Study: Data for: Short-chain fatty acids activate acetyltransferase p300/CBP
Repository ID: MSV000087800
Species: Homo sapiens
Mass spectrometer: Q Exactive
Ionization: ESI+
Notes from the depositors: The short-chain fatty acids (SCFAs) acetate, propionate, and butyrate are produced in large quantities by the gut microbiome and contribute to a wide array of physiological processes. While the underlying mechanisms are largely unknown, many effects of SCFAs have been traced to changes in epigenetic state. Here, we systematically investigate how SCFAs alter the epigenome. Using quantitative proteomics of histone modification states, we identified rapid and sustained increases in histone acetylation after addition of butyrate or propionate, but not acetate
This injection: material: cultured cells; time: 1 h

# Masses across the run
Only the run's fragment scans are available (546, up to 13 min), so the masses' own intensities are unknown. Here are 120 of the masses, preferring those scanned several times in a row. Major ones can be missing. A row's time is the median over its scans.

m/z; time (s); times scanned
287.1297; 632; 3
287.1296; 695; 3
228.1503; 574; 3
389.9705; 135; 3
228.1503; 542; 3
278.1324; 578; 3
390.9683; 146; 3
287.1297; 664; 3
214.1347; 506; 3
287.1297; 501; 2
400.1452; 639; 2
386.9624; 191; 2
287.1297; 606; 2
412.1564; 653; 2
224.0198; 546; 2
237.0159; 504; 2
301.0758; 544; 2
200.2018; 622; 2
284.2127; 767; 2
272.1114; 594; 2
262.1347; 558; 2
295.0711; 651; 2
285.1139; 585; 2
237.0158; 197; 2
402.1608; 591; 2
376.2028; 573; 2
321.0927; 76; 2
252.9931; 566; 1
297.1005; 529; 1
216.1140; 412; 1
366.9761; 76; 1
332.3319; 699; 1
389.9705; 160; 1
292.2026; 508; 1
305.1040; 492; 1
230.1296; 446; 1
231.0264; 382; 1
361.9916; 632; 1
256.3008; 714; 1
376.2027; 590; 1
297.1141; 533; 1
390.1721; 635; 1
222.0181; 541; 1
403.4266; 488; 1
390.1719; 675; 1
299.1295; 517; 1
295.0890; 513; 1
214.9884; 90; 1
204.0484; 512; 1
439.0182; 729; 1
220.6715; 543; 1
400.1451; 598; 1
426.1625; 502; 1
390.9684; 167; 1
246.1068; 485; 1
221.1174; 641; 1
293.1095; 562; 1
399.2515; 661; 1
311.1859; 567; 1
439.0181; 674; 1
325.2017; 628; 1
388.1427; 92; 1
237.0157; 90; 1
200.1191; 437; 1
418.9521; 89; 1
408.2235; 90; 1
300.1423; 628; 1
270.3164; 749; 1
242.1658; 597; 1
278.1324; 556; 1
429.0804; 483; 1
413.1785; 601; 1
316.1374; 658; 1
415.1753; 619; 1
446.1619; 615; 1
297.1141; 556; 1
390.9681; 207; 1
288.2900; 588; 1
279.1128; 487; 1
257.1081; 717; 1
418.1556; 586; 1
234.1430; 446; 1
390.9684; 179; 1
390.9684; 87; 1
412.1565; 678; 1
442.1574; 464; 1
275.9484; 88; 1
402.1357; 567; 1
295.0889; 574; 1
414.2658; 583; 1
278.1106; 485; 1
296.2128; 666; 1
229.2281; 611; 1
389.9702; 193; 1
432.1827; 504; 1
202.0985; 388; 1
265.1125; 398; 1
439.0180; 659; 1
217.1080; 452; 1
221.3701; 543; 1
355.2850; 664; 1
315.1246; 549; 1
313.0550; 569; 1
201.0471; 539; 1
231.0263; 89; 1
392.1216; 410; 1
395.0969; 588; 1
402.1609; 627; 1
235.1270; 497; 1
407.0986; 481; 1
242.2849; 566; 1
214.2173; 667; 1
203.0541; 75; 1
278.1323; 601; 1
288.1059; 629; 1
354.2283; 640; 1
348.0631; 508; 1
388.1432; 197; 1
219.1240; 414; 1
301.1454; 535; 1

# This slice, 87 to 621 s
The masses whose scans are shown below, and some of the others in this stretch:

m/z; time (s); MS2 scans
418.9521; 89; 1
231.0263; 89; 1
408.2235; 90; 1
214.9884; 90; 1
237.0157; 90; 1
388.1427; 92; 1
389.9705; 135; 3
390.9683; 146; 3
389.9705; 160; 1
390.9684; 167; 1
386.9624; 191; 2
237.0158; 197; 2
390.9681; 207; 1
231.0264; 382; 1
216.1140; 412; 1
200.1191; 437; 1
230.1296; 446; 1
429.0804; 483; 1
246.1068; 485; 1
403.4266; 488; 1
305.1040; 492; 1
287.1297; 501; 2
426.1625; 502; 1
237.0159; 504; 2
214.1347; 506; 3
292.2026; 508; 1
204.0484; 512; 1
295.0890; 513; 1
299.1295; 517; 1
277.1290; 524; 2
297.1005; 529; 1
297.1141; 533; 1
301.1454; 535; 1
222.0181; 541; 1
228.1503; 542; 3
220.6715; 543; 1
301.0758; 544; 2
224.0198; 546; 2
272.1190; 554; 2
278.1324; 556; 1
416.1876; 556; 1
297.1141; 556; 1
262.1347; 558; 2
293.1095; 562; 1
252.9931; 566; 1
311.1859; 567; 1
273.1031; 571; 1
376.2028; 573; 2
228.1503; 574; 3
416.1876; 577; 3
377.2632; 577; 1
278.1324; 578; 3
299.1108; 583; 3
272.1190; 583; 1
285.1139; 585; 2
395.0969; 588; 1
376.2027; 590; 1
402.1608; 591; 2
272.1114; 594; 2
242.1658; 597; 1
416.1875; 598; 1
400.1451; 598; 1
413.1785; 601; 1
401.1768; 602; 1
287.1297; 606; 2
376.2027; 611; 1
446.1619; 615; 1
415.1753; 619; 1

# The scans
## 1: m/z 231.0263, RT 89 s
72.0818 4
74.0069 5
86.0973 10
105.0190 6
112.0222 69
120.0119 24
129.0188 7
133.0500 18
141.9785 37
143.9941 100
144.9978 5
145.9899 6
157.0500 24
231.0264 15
[M+H]+ of C8H10N2O2S2; a weak lead is 2-amino-3-(pyridin-2-yldisulfanyl)propanoic acid, NC(CSSc1ccccn1)C(=O)O or something close to it. Confidence 0.51.
Structure candidates for C8H10N2O2S2 [M+H]+, most likely first: 2-amino-3-(pyridin-2-yldisulfanyl)propanoic acid, NC(CSSc1ccccn1)C(=O)O, p=0.42; none of these, p=0.58
Peak assignments: m/z 74.0069 C2H4NS+; m/z 112.0222 C5H6NS+; m/z 120.0119 C3H6NO2S+; m/z 141.9785 C5H4NS2+ loss of C3H7NO2; m/z 143.9941 C5H6NS2+ loss of C3H5NO2; m/z 231.0264 C8H11N2O2S2+ (precursor)

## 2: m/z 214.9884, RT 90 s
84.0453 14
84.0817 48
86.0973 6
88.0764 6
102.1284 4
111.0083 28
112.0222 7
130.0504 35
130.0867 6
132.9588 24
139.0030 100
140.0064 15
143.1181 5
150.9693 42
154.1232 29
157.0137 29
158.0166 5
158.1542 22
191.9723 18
Reads as iron adduct ion (FeC6H9NO4+). Confidence 0.81.

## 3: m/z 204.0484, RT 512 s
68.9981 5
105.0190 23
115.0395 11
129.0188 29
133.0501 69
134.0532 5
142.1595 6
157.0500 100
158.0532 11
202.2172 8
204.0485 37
Small ions: 133.0501 C5H9O4+, 105.0190 C3H5O4+.

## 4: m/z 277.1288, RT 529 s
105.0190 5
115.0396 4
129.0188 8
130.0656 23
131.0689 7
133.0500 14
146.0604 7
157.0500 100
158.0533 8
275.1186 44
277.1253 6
Likely Triethyl citrate, CCOC(=O)CC(O)(CC(=O)OCC)C(=O)OCC (C12H20O7, [M+H]+). This scan alone may not settle the call. Confidence 0.79.
Structure candidates for C12H20O7 [M+H]+, most likely first: Triethyl citrate, CCOC(=O)CC(O)(CC(=O)OCC)C(=O)OCC, p=0.79; none of these, p=0.21
Peak assignments: m/z 105.0190 C3H5O4+; m/z 115.0396 C5H7O3+; m/z 129.0188 C5H5O4+; m/z 133.0500 C5H9O4+; m/z 157.0500 C7H9O4+

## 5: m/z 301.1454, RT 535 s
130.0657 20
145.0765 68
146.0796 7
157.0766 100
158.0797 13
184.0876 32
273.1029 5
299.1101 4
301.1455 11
C19H17N4+; most likely C19H16N4 as [M+H]+. No structure assigned. Confidence 0.73.
Peak assignments: m/z 130.0657 C9H8N+; m/z 145.0765 C9H9N2+; m/z 157.0766 C10H9N2+; m/z 184.0876 C11H10N3+; m/z 301.1455 C19H17N4+ (precursor)

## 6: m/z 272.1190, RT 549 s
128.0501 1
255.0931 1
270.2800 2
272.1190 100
Ion formula C18H14N3+; adduct and structure open. Confidence 0.97.
Peak assignments: m/z 128.0501 C9H6N+; m/z 255.0931 C18H11N2+ loss of NH3; m/z 272.1190 C18H14N3+ (precursor)

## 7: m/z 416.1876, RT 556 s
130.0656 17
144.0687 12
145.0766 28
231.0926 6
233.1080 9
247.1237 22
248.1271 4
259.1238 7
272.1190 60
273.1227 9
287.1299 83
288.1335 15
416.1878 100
Small ions: 145.0766 C9H9N2+, 130.0656 C9H8N+. Commonly read as 130.0656 (indole methylene), though other structures fit.

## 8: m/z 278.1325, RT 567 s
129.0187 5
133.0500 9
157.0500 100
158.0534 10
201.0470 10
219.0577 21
Likely Triethyl citrate, CCOC(=O)CC(O)(CC(=O)OCC)C(=O)OCC (C12H20O7, [M+H]+). What was isolated is the M+1 isotope of that ion. Confidence 0.85.

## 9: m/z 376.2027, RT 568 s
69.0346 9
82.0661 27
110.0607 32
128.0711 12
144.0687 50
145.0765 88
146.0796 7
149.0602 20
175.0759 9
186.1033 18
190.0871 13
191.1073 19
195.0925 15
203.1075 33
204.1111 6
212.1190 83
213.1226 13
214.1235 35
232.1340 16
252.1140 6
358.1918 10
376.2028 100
Mass differences fit H2O to 358.1918. Candidate ion formulas, none certain: C15H30N5O4S+, score 0.71; C23H26N3O2+, score 0.29. Top candidate: [M+H]+ of C15H29N5O4S. Under C15H30N5O4S+: peaks explained: 358.1918 C15H28N5O3S+, 252.1140 C7H18N5O3S+, 191.1073 C12H15O2+, 190.0871 C11H12NO2+, 186.1033 C11H12N3+, 175.0759 C11H11O2+, 149.0602 C9H9O2+, 145.0765 C9H9N2+, 128.0711 C6H10NO2+, 110.0607 C6H8NO+, 82.0661 C5H8N+, 69.0346 C4H5O+.

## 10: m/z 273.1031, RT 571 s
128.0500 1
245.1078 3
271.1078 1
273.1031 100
C18H13N2O+; most likely C18H12N2O as [M+H]+. No structure assigned. Confidence 0.74.
Peak assignments: m/z 128.0500 C9H6N+; m/z 245.1078 C17H13N2+ loss of CO; m/z 273.1031 C18H13N2O+ (precursor)

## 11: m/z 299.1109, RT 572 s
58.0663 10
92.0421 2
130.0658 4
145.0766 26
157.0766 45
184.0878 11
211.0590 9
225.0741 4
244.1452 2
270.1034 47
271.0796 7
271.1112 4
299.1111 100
Ion formula C12H20NaO7+; adduct and structure open.

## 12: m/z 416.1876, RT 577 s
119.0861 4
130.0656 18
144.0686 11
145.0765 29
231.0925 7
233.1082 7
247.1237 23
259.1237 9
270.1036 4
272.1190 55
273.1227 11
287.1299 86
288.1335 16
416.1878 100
Small ions: 145.0765 C9H9N2+, 130.0656 C9H8N+. Commonly read as 130.0656 (indole methylene), though other structures fit.

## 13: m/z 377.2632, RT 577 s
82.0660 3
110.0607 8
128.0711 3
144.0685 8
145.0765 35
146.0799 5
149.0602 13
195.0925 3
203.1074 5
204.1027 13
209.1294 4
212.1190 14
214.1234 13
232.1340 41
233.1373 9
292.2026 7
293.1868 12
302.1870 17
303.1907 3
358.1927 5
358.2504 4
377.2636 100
Small ions: 145.0765 C9H9N2+, 128.0711 C6H10NO2+, 110.0607 C6H8NO+.

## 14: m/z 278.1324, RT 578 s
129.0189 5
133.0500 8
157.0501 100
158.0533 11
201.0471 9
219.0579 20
Likely Triethyl citrate, CCOC(=O)CC(O)(CC(=O)OCC)C(=O)OCC (C12H20O7, [M+H]+). What was isolated is the M+1 isotope of that ion. Confidence 0.85.

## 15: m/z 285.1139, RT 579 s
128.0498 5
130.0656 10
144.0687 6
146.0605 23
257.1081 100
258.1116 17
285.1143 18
Ion formula probably C18H13N4+.

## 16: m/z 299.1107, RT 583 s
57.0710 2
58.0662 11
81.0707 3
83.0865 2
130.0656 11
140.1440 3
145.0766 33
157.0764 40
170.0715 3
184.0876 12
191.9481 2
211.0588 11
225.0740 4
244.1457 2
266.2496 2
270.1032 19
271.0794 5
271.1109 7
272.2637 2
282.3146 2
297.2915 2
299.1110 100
Ion formula probably C12H20NaO7+.

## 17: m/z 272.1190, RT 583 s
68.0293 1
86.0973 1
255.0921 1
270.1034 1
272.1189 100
C18H14N3+; most likely C18H13N3 as [M+H]+. No structure assigned.

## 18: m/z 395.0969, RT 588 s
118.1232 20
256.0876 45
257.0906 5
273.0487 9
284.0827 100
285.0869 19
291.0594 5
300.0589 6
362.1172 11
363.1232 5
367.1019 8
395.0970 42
Small ions: 118.1232 C6H16NO+.

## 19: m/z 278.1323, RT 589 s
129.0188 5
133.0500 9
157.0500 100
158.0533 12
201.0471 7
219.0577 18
Likely Triethyl citrate, CCOC(=O)CC(O)(CC(=O)OCC)C(=O)OCC (C12H20O7, [M+H]+). What was isolated is the M+1 isotope of that ion. Confidence 0.85.

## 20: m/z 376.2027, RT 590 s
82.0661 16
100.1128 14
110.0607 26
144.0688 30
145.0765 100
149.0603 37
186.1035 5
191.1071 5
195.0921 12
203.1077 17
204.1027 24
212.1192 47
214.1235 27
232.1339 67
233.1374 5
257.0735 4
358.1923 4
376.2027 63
Candidate ion formulas, none certain: C23H26N3O2+, score 0.74; C15H30N5O4S+, score 0.10. Top candidate: [M+H]+ of C23H25N3O2. Under C23H26N3O2+: assigned product ions: 358.1923 C23H24N3O+, 232.1339 C14H18NO2+, 214.1235 C14H16NO+, 212.1192 C13H14N3+, 204.1027 C12H14NO2+, 203.1077 C13H15O2+, 195.0921 C13H11N2+, 191.1071 C12H15O2+, 186.1035 C11H12N3+, 149.0603 C9H9O2+, 145.0765 C9H9N2+, 110.0607 C6H8NO+, 100.1128 C6H14N+, 82.0661 C5H8N+.

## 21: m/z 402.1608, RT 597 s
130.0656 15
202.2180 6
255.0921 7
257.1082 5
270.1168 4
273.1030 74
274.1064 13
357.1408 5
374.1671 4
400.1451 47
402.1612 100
Small ions: 130.0656 C9H8N+. Commonly read as 130.0656 (indole methylene), though other structures fit. Candidate ion formulas, none certain: C27H20N3O+, score 0.22.

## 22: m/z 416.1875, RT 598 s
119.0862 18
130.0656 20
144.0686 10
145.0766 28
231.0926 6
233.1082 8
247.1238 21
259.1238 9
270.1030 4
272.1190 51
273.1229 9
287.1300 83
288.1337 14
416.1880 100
Small ions: 145.0766 C9H9N2+, 130.0656 C9H8N+, 119.0862 C9H11+. Commonly read as 130.0656 (indole methylene), though other structures fit.

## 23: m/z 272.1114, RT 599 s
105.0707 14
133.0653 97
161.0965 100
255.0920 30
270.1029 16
Small ions: 161.0965 C11H13O+, 105.0707 C8H9+.

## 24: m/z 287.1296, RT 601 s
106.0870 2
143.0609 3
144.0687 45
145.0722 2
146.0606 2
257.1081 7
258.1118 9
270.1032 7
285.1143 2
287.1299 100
Ion formula probably C18H15N4+. Confidence 0.64.
Peak assignments: m/z 143.0609 C9H7N2+; m/z 144.0687 C9H8N2+•; m/z 270.1032 C18H12N3+ loss of NH3; m/z 287.1299 C18H15N4+ (precursor)

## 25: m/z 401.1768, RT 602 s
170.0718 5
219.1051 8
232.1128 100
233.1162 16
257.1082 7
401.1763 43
Unknown.

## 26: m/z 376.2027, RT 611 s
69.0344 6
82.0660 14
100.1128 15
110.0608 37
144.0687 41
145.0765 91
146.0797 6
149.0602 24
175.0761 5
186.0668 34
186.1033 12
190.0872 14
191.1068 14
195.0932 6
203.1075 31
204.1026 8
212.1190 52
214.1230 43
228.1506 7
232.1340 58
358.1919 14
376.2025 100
Mass differences fit H2O to 358.1919. Candidate ion formulas, none certain: C23H26N3O2+, score 0.77; C15H30N5O4S+, score 0.10. Top candidate: [M+H]+ of C23H25N3O2. Under C23H26N3O2+: peaks explained: 358.1919 C23H24N3O+, 232.1340 C14H18NO2+, 228.1506 C14H18N3+, 214.1230 C14H16NO+, 212.1190 C13H14N3+, 204.1026 C12H14NO2+, 203.1075 C13H15O2+, 195.0932 C13H11N2+, 191.1068 C12H15O2+, 190.0872 C11H12NO2+, 186.1033 C11H12N3+, 186.0668 C10H8N3O+, 175.0761 C11H11O2+, 149.0602 C9H9O2+, 145.0765 C9H9N2+, 110.0608 C6H8NO+, 100.1128 C6H14N+, 82.0660 C5H8N+, 69.0344 C4H5O+.

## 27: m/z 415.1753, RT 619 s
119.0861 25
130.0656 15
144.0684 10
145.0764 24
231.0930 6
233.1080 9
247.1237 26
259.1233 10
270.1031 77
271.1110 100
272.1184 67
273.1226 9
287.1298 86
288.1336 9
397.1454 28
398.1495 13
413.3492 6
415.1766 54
Small ions: 145.0764 C9H9N2+, 130.0656 C9H8N+, 119.0861 C9H11+. Commonly read as 130.0656 (indole methylene), though other structures fit. Candidate ion formulas, none certain: C22H24N4NaO3+, score 0.23.

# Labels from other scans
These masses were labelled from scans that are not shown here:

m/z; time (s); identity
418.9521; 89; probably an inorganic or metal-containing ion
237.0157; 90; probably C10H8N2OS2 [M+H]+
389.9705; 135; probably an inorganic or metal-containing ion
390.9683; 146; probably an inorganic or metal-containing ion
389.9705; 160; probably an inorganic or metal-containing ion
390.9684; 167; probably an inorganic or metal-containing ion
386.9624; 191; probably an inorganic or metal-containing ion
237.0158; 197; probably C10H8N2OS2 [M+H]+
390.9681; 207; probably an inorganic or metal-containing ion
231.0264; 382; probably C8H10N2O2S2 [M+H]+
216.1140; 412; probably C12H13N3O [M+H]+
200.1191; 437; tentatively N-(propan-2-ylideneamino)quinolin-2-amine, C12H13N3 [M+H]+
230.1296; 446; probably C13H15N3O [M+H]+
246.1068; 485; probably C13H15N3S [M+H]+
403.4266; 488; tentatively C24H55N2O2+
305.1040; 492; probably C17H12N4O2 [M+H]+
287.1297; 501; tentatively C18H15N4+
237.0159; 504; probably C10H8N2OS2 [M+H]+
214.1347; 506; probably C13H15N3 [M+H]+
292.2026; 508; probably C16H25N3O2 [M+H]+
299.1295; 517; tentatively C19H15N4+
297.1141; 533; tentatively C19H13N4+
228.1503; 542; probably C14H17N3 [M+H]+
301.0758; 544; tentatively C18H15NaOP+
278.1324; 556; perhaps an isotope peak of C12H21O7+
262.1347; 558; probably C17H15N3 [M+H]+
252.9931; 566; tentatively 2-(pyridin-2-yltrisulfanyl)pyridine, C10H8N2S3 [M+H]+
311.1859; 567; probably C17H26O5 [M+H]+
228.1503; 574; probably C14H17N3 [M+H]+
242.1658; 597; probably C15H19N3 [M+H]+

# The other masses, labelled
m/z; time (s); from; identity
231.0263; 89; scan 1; tentatively 2-amino-3-(pyridin-2-yldisulfanyl)propanoic acid or an isomer, C8H10N2O2S2 [M+H]+
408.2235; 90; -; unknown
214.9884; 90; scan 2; probably an iron adduct ion
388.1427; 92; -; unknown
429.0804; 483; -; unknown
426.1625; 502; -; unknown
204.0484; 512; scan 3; unknown
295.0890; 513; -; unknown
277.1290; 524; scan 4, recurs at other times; likely Triethyl citrate, C12H20O7 [M+H]+, usually a lab contaminant (perhaps background, or a peak's tail)
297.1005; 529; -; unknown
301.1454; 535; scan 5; probably C19H16N4 [M+H]+
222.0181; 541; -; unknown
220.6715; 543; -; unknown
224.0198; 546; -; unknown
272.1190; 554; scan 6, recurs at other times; C18H14N3+ (perhaps background, or a peak's tail)
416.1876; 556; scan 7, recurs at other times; unknown (perhaps background, or a peak's tail)
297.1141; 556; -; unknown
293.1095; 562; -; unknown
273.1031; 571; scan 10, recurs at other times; probably C18H12N2O [M+H]+ (perhaps background, or a peak's tail)
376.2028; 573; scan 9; unknown
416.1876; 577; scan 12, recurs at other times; unknown (perhaps background, or a peak's tail)
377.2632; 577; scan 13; unknown
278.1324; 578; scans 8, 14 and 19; perhaps an isotope peak of C12H21O7+
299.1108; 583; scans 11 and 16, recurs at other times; probably C12H20NaO7+ (perhaps background, or a peak's tail)
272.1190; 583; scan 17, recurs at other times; probably C18H13N3 [M+H]+ (perhaps background, or a peak's tail)
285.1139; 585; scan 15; tentatively C18H13N4+
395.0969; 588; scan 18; unknown
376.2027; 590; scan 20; unknown
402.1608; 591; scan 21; unknown
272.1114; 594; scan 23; unknown
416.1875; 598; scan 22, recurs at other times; unknown (perhaps background, or a peak's tail)
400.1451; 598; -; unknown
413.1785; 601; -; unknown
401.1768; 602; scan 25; unknown
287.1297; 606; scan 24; tentatively C18H15N4+
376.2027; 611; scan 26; unknown
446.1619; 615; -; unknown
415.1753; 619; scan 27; unknown